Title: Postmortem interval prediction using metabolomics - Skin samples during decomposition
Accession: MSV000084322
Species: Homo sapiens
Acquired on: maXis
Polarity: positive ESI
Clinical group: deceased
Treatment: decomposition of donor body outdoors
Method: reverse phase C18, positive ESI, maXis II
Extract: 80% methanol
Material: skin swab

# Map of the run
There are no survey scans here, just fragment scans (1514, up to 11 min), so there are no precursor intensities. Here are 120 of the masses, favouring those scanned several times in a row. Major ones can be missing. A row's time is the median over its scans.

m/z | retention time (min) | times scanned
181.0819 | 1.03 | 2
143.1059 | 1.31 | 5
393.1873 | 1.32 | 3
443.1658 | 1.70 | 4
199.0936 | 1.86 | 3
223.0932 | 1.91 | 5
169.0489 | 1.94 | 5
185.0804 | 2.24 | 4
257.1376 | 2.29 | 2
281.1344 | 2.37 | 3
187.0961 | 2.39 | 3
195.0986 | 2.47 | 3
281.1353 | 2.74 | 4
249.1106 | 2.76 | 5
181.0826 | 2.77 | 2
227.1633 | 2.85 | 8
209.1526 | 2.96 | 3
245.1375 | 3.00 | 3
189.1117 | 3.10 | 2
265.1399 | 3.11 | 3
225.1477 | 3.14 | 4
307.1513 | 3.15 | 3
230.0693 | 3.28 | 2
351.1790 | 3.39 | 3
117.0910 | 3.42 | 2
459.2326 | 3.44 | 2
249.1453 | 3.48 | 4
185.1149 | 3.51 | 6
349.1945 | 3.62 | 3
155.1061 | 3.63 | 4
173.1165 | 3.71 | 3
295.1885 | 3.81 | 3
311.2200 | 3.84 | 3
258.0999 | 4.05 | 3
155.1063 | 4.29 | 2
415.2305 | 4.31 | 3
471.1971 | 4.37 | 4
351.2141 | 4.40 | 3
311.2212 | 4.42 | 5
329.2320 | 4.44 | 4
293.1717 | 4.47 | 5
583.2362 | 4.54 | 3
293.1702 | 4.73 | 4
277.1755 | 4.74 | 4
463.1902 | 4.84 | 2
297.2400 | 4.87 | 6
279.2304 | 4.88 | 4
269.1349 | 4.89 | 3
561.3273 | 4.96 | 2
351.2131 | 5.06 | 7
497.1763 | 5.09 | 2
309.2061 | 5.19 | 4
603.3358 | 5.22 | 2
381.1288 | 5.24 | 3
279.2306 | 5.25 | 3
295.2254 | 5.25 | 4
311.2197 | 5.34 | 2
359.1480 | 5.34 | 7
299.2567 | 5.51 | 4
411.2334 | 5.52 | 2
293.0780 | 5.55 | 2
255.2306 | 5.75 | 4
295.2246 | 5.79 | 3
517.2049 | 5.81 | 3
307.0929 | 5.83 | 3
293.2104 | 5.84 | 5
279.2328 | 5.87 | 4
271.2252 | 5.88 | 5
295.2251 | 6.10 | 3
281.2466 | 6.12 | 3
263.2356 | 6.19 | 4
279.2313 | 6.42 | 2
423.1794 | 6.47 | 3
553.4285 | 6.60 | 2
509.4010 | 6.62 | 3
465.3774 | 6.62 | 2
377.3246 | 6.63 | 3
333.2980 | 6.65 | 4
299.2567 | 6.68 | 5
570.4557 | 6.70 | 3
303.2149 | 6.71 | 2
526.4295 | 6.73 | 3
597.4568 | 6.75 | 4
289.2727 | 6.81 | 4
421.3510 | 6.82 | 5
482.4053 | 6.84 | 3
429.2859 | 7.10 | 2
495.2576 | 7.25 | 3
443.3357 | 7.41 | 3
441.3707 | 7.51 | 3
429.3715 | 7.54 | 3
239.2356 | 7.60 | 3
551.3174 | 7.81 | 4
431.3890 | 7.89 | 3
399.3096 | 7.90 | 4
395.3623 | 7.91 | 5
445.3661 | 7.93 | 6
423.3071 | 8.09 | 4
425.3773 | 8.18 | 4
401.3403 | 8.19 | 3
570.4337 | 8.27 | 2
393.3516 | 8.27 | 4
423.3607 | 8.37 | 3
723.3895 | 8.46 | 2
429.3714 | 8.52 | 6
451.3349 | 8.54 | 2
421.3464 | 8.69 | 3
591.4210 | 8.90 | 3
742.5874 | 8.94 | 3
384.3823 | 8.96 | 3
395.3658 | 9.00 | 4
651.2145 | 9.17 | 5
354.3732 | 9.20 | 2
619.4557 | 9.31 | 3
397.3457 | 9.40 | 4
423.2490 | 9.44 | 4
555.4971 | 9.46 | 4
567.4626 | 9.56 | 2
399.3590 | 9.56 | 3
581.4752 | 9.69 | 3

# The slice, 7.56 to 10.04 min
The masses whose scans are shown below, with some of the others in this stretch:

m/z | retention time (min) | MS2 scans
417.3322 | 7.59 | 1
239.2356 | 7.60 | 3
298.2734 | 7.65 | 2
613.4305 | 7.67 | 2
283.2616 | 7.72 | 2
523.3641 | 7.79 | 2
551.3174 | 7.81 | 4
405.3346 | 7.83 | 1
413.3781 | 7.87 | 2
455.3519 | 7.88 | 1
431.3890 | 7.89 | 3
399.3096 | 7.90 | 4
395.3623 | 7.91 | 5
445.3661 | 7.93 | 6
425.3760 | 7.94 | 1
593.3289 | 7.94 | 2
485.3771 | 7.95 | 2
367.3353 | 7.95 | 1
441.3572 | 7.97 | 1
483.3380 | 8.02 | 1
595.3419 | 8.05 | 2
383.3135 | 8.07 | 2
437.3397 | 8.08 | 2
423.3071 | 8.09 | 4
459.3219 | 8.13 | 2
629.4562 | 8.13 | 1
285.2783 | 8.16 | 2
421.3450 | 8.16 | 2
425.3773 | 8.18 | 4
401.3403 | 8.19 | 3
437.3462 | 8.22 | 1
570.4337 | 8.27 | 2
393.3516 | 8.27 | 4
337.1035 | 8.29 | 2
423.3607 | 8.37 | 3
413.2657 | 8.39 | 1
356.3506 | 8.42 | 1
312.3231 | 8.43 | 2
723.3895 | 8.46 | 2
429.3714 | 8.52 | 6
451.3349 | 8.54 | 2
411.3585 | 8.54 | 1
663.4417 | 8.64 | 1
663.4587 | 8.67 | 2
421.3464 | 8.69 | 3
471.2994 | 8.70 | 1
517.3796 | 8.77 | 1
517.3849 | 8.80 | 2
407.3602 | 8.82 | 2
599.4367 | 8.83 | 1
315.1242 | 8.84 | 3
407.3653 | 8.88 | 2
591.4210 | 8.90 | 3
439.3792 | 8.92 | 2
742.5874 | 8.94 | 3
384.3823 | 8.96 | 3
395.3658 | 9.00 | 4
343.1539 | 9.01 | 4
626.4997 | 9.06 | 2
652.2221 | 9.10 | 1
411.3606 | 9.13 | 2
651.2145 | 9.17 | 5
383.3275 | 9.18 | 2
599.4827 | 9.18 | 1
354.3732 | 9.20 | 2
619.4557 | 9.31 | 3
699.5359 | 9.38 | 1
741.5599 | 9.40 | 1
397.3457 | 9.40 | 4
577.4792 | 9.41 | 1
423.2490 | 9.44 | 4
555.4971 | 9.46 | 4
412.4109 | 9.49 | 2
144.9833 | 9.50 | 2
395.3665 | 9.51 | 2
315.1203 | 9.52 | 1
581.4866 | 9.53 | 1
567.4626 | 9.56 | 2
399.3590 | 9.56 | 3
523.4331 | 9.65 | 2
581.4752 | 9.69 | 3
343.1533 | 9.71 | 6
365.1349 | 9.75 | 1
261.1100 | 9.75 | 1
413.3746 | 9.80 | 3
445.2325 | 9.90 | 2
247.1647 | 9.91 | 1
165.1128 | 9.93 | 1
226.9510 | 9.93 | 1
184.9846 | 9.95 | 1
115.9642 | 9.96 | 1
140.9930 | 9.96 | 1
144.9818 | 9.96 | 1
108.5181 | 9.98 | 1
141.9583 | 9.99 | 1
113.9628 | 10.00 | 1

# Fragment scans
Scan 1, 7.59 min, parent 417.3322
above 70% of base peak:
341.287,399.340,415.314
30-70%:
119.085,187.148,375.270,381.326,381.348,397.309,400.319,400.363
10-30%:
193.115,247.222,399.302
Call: Tentative composition C27H45O3+. A better scan would help confirm this. Some main peaks are unassigned, so the spectrum may be mixed.

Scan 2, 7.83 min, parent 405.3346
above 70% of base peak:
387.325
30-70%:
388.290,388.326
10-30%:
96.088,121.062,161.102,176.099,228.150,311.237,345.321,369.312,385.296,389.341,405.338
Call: Mass differences fit H2O to 387.325, 2 H2O to 369.312. No formula scored well. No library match.

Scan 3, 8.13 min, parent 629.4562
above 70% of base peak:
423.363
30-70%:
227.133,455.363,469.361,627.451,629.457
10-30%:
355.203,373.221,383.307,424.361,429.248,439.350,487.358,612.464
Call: No formula scored well. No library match.

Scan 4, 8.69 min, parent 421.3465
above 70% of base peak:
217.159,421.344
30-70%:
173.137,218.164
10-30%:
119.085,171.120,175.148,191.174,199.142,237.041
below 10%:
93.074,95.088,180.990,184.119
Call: The ion is C30H45O+. A better scan would help confirm this.

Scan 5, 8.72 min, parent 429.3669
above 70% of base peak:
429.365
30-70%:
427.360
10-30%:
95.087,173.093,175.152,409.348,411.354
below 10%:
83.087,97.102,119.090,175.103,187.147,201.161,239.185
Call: By mass alone: 97.102 C7H13+, 95.087 C7H11+. No formula scored well. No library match.

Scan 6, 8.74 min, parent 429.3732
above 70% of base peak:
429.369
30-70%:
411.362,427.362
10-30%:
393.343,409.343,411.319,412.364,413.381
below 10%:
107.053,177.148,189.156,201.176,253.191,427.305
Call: Tentative composition C29H49O2+. A better scan would help confirm this.

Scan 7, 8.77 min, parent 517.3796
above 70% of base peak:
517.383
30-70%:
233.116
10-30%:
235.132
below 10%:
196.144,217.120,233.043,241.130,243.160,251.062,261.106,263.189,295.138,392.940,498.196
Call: Likely formula C30H54O5 ([M+Na]+, ion C30H54NaO5+). A better scan would help confirm this. Confidence 0.73.
Fragment ions:
517.383: C30H54NaO5+ precursor
243.160: C13H23O4+

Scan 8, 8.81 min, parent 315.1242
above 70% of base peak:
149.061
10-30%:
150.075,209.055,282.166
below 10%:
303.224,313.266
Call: Tentatively Diethylene glycol dibenzoate, O=C(OCCOCCOC(=O)c1ccccc1)c1ccccc1 (C18H18O5, [M+H]+). A better scan would help confirm this. Confidence 0.70.
Chance of each structure for C18H18O5 [M+H]+:
Diethylene glycol dibenzoate, O=C(OCCOCCOC(=O)c1ccccc1)c1ccccc1, p=0.70
none of these, p=0.30
Fragment ions:
149.061: C9H9O2+ loss of C9H10O3

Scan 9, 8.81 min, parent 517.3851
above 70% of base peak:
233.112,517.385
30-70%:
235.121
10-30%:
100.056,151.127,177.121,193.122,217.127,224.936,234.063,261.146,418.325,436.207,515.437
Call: The ion is C30H54NaO5+. A better scan would help confirm this. Some main peaks are unassigned, so the spectrum may be mixed.

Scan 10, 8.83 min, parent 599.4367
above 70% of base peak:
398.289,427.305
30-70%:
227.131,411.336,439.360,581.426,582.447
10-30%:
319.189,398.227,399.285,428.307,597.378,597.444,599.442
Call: Mass differences fit H2O to 581.426. No formula scored well. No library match.

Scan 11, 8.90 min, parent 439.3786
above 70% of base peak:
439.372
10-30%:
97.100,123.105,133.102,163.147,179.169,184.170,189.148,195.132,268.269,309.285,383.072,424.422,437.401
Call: By mass alone: 133.102 C10H13+, 97.100 C7H13+. No formula scored well. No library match.

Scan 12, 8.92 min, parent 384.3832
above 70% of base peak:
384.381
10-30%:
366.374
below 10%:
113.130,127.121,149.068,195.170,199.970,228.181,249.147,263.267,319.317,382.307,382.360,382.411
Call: Tentative composition C24H50NO2+.

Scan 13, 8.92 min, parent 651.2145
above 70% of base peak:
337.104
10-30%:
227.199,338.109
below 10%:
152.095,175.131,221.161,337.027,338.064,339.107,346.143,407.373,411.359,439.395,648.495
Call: The ion is C36H36NaO10+. A better scan would help confirm this. Confidence 0.95.
Fragment ions:
175.131: C9H19O3+

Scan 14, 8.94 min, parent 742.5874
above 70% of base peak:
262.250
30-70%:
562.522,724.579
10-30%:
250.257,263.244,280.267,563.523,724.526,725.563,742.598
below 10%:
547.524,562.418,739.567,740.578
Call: A weak lead: HexCer 36:2;O3, C42H79NO9, [M+H]+. Confidence 0.64.
Fragment ions:
725.563: C42H77O9+ loss of NH3
724.579: C42H78NO8+ loss of H2O
563.523: C40H67O+
562.522: C36H68NO3+ loss of C6H12O6
547.524: C40H67+
262.250: C18H32N+

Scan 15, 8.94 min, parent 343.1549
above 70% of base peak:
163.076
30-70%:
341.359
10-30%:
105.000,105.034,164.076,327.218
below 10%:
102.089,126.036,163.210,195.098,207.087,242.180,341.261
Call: Tentatively Di(propylene glycol) dibenzoate, CC(COCC(C)OC(=O)c1ccccc1)OC(=O)c1ccccc1 or a related isomer (C20H22O5, [M+H]+). Confidence 0.69.
Chance of each structure for C20H22O5 [M+H]+:
Di(propylene glycol) dibenzoate, CC(COCC(C)OC(=O)c1ccccc1)OC(=O)c1ccccc1, p=0.24
3-(3-benzoyloxypropoxy)propyl benzoate, O=C(OCCCOCCCOC(=O)c1ccccc1)c1ccccc1, p=0.06
2-(2-benzoyloxypropoxy)propyl benzoate, CC(COC(=O)c1ccccc1)OCC(C)OC(=O)c1ccccc1, p=0.06
2-(1-benzoyloxypropan-2-yloxy)propyl benzoate, CC(COC(=O)c1ccccc1)OC(C)COC(=O)c1ccccc1, p=0.04
none of these, p=0.60
Fragment ions:
163.076: C10H11O2+ loss of C10H12O3
105.034: C7H5O+

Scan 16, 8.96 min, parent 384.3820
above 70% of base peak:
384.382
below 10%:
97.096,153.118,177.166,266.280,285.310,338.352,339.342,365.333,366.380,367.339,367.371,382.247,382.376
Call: Tentative composition C24H50NO2+.

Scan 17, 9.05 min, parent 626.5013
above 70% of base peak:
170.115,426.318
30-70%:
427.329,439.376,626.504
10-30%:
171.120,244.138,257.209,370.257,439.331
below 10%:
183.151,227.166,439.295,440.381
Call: No formula scored well. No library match.

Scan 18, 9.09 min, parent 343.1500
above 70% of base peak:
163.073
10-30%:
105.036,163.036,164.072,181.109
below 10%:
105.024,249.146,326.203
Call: The ion is C20H23O5+. A better scan would help confirm this. Some main peaks are unassigned, so the spectrum may be mixed.

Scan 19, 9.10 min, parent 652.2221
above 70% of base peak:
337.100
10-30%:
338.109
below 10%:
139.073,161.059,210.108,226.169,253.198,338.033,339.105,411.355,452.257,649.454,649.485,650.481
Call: The ion is C36H36NaO10+. The selected precursor is its M+1 isotope peak. Confidence 0.90.

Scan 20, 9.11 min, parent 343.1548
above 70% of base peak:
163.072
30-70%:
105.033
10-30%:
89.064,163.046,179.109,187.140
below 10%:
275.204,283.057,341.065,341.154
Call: The ion is C20H23O5+. A better scan would help confirm this. Some main peaks are unassigned, so the spectrum may be mixed.

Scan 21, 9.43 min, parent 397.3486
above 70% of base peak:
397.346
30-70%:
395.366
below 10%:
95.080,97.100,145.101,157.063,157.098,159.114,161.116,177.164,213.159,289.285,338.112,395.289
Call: Tentative composition C28H45O+. A better scan would help confirm this.

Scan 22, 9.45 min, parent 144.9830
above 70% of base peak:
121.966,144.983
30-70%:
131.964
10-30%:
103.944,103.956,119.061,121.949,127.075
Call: Reads as inorganic or metal-containing ion. Confidence 0.80.

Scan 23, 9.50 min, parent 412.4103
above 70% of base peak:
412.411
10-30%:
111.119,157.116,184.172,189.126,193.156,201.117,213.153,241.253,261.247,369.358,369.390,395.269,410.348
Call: Tentative composition C26H54NO2+. A better scan would help confirm this.

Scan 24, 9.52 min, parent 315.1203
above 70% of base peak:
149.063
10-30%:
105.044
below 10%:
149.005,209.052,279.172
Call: Tentative composition C18H19O5+. A better scan would help confirm this. Some main peaks are unassigned, so the spectrum may be mixed.

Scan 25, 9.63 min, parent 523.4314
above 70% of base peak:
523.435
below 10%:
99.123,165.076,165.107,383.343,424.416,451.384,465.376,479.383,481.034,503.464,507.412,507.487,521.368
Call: Tentative composition C30H60NaO5+. This ion alone may not settle the call.

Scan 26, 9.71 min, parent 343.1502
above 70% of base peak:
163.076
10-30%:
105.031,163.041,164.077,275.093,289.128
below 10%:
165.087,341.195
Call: Tentatively Di(propylene glycol) dibenzoate, CC(COCC(C)OC(=O)c1ccccc1)OC(=O)c1ccccc1 (C20H22O5, [M+H]+). A better scan would help confirm this. Confidence 0.61.
Chance of each structure for C20H22O5 [M+H]+:
Di(propylene glycol) dibenzoate, CC(COCC(C)OC(=O)c1ccccc1)OC(=O)c1ccccc1, p=0.61
2-(2-benzoyloxypropoxy)propyl benzoate, CC(COC(=O)c1ccccc1)OCC(C)OC(=O)c1ccccc1, p=0.04
3-(2-benzoyloxypropoxy)propyl benzoate, CC(COCCCOC(=O)c1ccccc1)OC(=O)c1ccccc1, p=0.03
none of these, p=0.32
Fragment ions:
275.093: C15H15O5+ loss of C5H8
163.076: C10H11O2+ loss of C10H12O3

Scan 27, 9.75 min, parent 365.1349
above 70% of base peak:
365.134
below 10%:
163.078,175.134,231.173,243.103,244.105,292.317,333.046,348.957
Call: Tentative composition C20H22NaO5+. This ion alone may not settle the call.

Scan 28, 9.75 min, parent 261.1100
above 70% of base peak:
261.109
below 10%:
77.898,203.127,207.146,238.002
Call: The ion is C13H18NaO4+. This ion alone may not settle the call.

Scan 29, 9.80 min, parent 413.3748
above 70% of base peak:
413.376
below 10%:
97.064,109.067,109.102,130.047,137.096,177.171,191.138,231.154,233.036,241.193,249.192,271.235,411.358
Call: Tentative composition C29H49O+. A better scan would help confirm this.

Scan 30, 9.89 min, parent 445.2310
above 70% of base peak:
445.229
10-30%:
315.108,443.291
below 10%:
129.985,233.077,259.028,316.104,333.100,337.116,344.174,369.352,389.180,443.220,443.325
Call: Tentative composition C20H39NaO7P+. A better scan would help confirm this.

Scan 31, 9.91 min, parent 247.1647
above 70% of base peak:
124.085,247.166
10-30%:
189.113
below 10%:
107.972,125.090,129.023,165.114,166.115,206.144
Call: Tentative composition C12H19N6+. A better scan would help confirm this.

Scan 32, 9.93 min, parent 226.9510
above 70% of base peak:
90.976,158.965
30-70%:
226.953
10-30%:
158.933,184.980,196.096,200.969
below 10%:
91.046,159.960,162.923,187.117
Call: Reads as salt cluster ion. A better scan would help confirm this. Confidence 0.95.

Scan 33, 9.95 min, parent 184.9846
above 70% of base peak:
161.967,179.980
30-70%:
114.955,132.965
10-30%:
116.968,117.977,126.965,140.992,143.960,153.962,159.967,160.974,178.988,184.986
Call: Reads as inorganic or metal-containing ion. A better scan would help confirm this. Confidence 0.78.

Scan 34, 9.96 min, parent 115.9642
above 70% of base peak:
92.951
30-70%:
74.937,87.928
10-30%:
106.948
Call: Reads as inorganic or metal-containing ion. A better scan would help confirm this. Confidence 0.78.

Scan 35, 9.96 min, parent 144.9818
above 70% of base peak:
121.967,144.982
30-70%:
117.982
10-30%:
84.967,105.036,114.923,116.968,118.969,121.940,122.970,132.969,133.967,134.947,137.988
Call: Tentative composition C5H2N2NaS+. A better scan would help confirm this. Some main peaks are unassigned, so the spectrum may be mixed.

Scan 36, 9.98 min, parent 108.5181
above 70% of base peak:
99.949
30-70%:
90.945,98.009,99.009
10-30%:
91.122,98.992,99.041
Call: Reads as inorganic or metal-containing ion. A better scan would help confirm this. Confidence 0.78.

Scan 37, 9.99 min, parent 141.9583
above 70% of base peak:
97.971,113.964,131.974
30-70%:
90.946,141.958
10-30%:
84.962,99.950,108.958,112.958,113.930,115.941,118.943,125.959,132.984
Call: Reads as inorganic or metal-containing ion. Confidence 0.80.

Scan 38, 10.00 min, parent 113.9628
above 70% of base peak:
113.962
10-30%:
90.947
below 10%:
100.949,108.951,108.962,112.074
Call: Likely iron adduct ion: FeC2H4NO+. A better scan would help confirm this. Confidence 0.95.

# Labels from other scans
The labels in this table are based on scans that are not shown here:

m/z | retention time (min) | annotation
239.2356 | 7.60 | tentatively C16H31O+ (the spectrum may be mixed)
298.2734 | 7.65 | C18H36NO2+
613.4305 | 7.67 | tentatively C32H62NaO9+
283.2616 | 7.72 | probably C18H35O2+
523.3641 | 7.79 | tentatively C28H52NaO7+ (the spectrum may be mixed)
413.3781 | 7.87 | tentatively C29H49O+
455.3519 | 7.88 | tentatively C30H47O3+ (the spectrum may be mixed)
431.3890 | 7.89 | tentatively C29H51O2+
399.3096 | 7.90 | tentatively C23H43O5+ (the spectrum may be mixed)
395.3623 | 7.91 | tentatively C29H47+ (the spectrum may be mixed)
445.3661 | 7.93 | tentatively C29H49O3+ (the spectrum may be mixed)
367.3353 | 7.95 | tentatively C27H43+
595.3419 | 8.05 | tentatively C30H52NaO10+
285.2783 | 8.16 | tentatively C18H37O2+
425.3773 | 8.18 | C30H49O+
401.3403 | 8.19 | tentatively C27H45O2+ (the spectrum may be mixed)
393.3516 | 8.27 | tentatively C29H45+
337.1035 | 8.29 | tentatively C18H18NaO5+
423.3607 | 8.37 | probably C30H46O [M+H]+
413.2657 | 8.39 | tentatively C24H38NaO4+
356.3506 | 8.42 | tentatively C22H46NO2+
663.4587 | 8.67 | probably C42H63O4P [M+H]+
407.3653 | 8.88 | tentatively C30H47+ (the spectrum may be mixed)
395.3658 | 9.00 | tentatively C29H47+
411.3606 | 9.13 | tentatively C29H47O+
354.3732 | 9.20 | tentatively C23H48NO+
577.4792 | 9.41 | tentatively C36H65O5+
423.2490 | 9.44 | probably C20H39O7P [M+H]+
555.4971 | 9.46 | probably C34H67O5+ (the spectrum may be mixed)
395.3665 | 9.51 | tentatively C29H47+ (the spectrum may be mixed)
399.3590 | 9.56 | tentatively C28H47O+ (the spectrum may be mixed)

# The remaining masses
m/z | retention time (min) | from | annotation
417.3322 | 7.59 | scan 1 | tentatively C27H45O3+ (the spectrum may be mixed)
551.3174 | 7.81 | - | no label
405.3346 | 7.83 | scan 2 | no label
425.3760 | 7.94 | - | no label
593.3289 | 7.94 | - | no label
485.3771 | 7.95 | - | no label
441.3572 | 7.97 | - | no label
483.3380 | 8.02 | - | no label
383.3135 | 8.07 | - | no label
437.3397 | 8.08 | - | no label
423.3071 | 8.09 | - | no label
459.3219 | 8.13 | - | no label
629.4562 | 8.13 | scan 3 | no label
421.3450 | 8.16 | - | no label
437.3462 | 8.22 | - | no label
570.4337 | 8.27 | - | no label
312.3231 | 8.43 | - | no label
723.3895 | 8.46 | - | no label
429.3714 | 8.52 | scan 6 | tentatively C29H49O2+
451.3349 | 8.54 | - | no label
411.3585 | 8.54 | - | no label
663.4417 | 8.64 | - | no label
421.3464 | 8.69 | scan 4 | probably C30H45O+
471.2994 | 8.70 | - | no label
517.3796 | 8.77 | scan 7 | probably C30H54O5 [M+Na]+
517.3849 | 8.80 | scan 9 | probably C30H54NaO5+ (the spectrum may be mixed)
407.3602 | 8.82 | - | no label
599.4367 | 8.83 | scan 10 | no label
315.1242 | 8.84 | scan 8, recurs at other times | tentatively Diethylene glycol dibenzoate, C18H18O5 [M+H]+, usually a lab contaminant (perhaps background, or a peak's tail)
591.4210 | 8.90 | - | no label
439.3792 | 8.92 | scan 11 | no label
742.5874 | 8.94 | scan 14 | tentatively HexCer 36:2;O3, C42H79NO9 [M+H]+
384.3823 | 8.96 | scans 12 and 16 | tentatively C24H50NO2+
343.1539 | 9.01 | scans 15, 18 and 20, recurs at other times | tentatively Di(propylene glycol) dibenzoate or an isomer, C20H22O5 [M+H]+, usually a lab contaminant (perhaps background, or a peak's tail)
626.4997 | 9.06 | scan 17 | no label
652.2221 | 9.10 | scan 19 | perhaps an isotope peak of C36H36NaO10+
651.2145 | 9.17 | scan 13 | probably C36H36NaO10+
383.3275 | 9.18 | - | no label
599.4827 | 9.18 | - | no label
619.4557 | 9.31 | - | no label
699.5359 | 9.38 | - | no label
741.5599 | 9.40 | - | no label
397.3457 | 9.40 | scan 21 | tentatively C28H45O+
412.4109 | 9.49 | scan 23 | tentatively C26H54NO2+
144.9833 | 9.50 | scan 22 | probably an inorganic or metal-containing ion
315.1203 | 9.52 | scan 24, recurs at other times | tentatively C18H19O5+ (the spectrum may be mixed) (perhaps background, or a peak's tail)
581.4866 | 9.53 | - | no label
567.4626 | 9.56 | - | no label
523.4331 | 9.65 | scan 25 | tentatively C30H60NaO5+
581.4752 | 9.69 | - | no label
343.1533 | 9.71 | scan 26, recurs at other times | tentatively Di(propylene glycol) dibenzoate, C20H22O5 [M+H]+, usually a lab contaminant (perhaps background, or a peak's tail)
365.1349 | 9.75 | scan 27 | tentatively C20H22NaO5+
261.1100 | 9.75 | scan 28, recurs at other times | probably C13H18NaO4+ (perhaps background, or a peak's tail)
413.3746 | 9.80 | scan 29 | tentatively C29H49O+
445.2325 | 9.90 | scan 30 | tentatively C20H39NaO7P+
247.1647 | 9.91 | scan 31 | tentatively C12H19N6+
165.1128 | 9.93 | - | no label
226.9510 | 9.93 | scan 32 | probably a salt cluster ion
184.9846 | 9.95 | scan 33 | probably an inorganic or metal-containing ion
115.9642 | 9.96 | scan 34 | probably an inorganic or metal-containing ion
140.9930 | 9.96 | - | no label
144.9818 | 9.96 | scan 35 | tentatively C5H2N2NaS+ (the spectrum may be mixed)
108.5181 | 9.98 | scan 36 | probably an inorganic or metal-containing ion
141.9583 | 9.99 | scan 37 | probably an inorganic or metal-containing ion
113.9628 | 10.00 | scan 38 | probably an iron adduct ion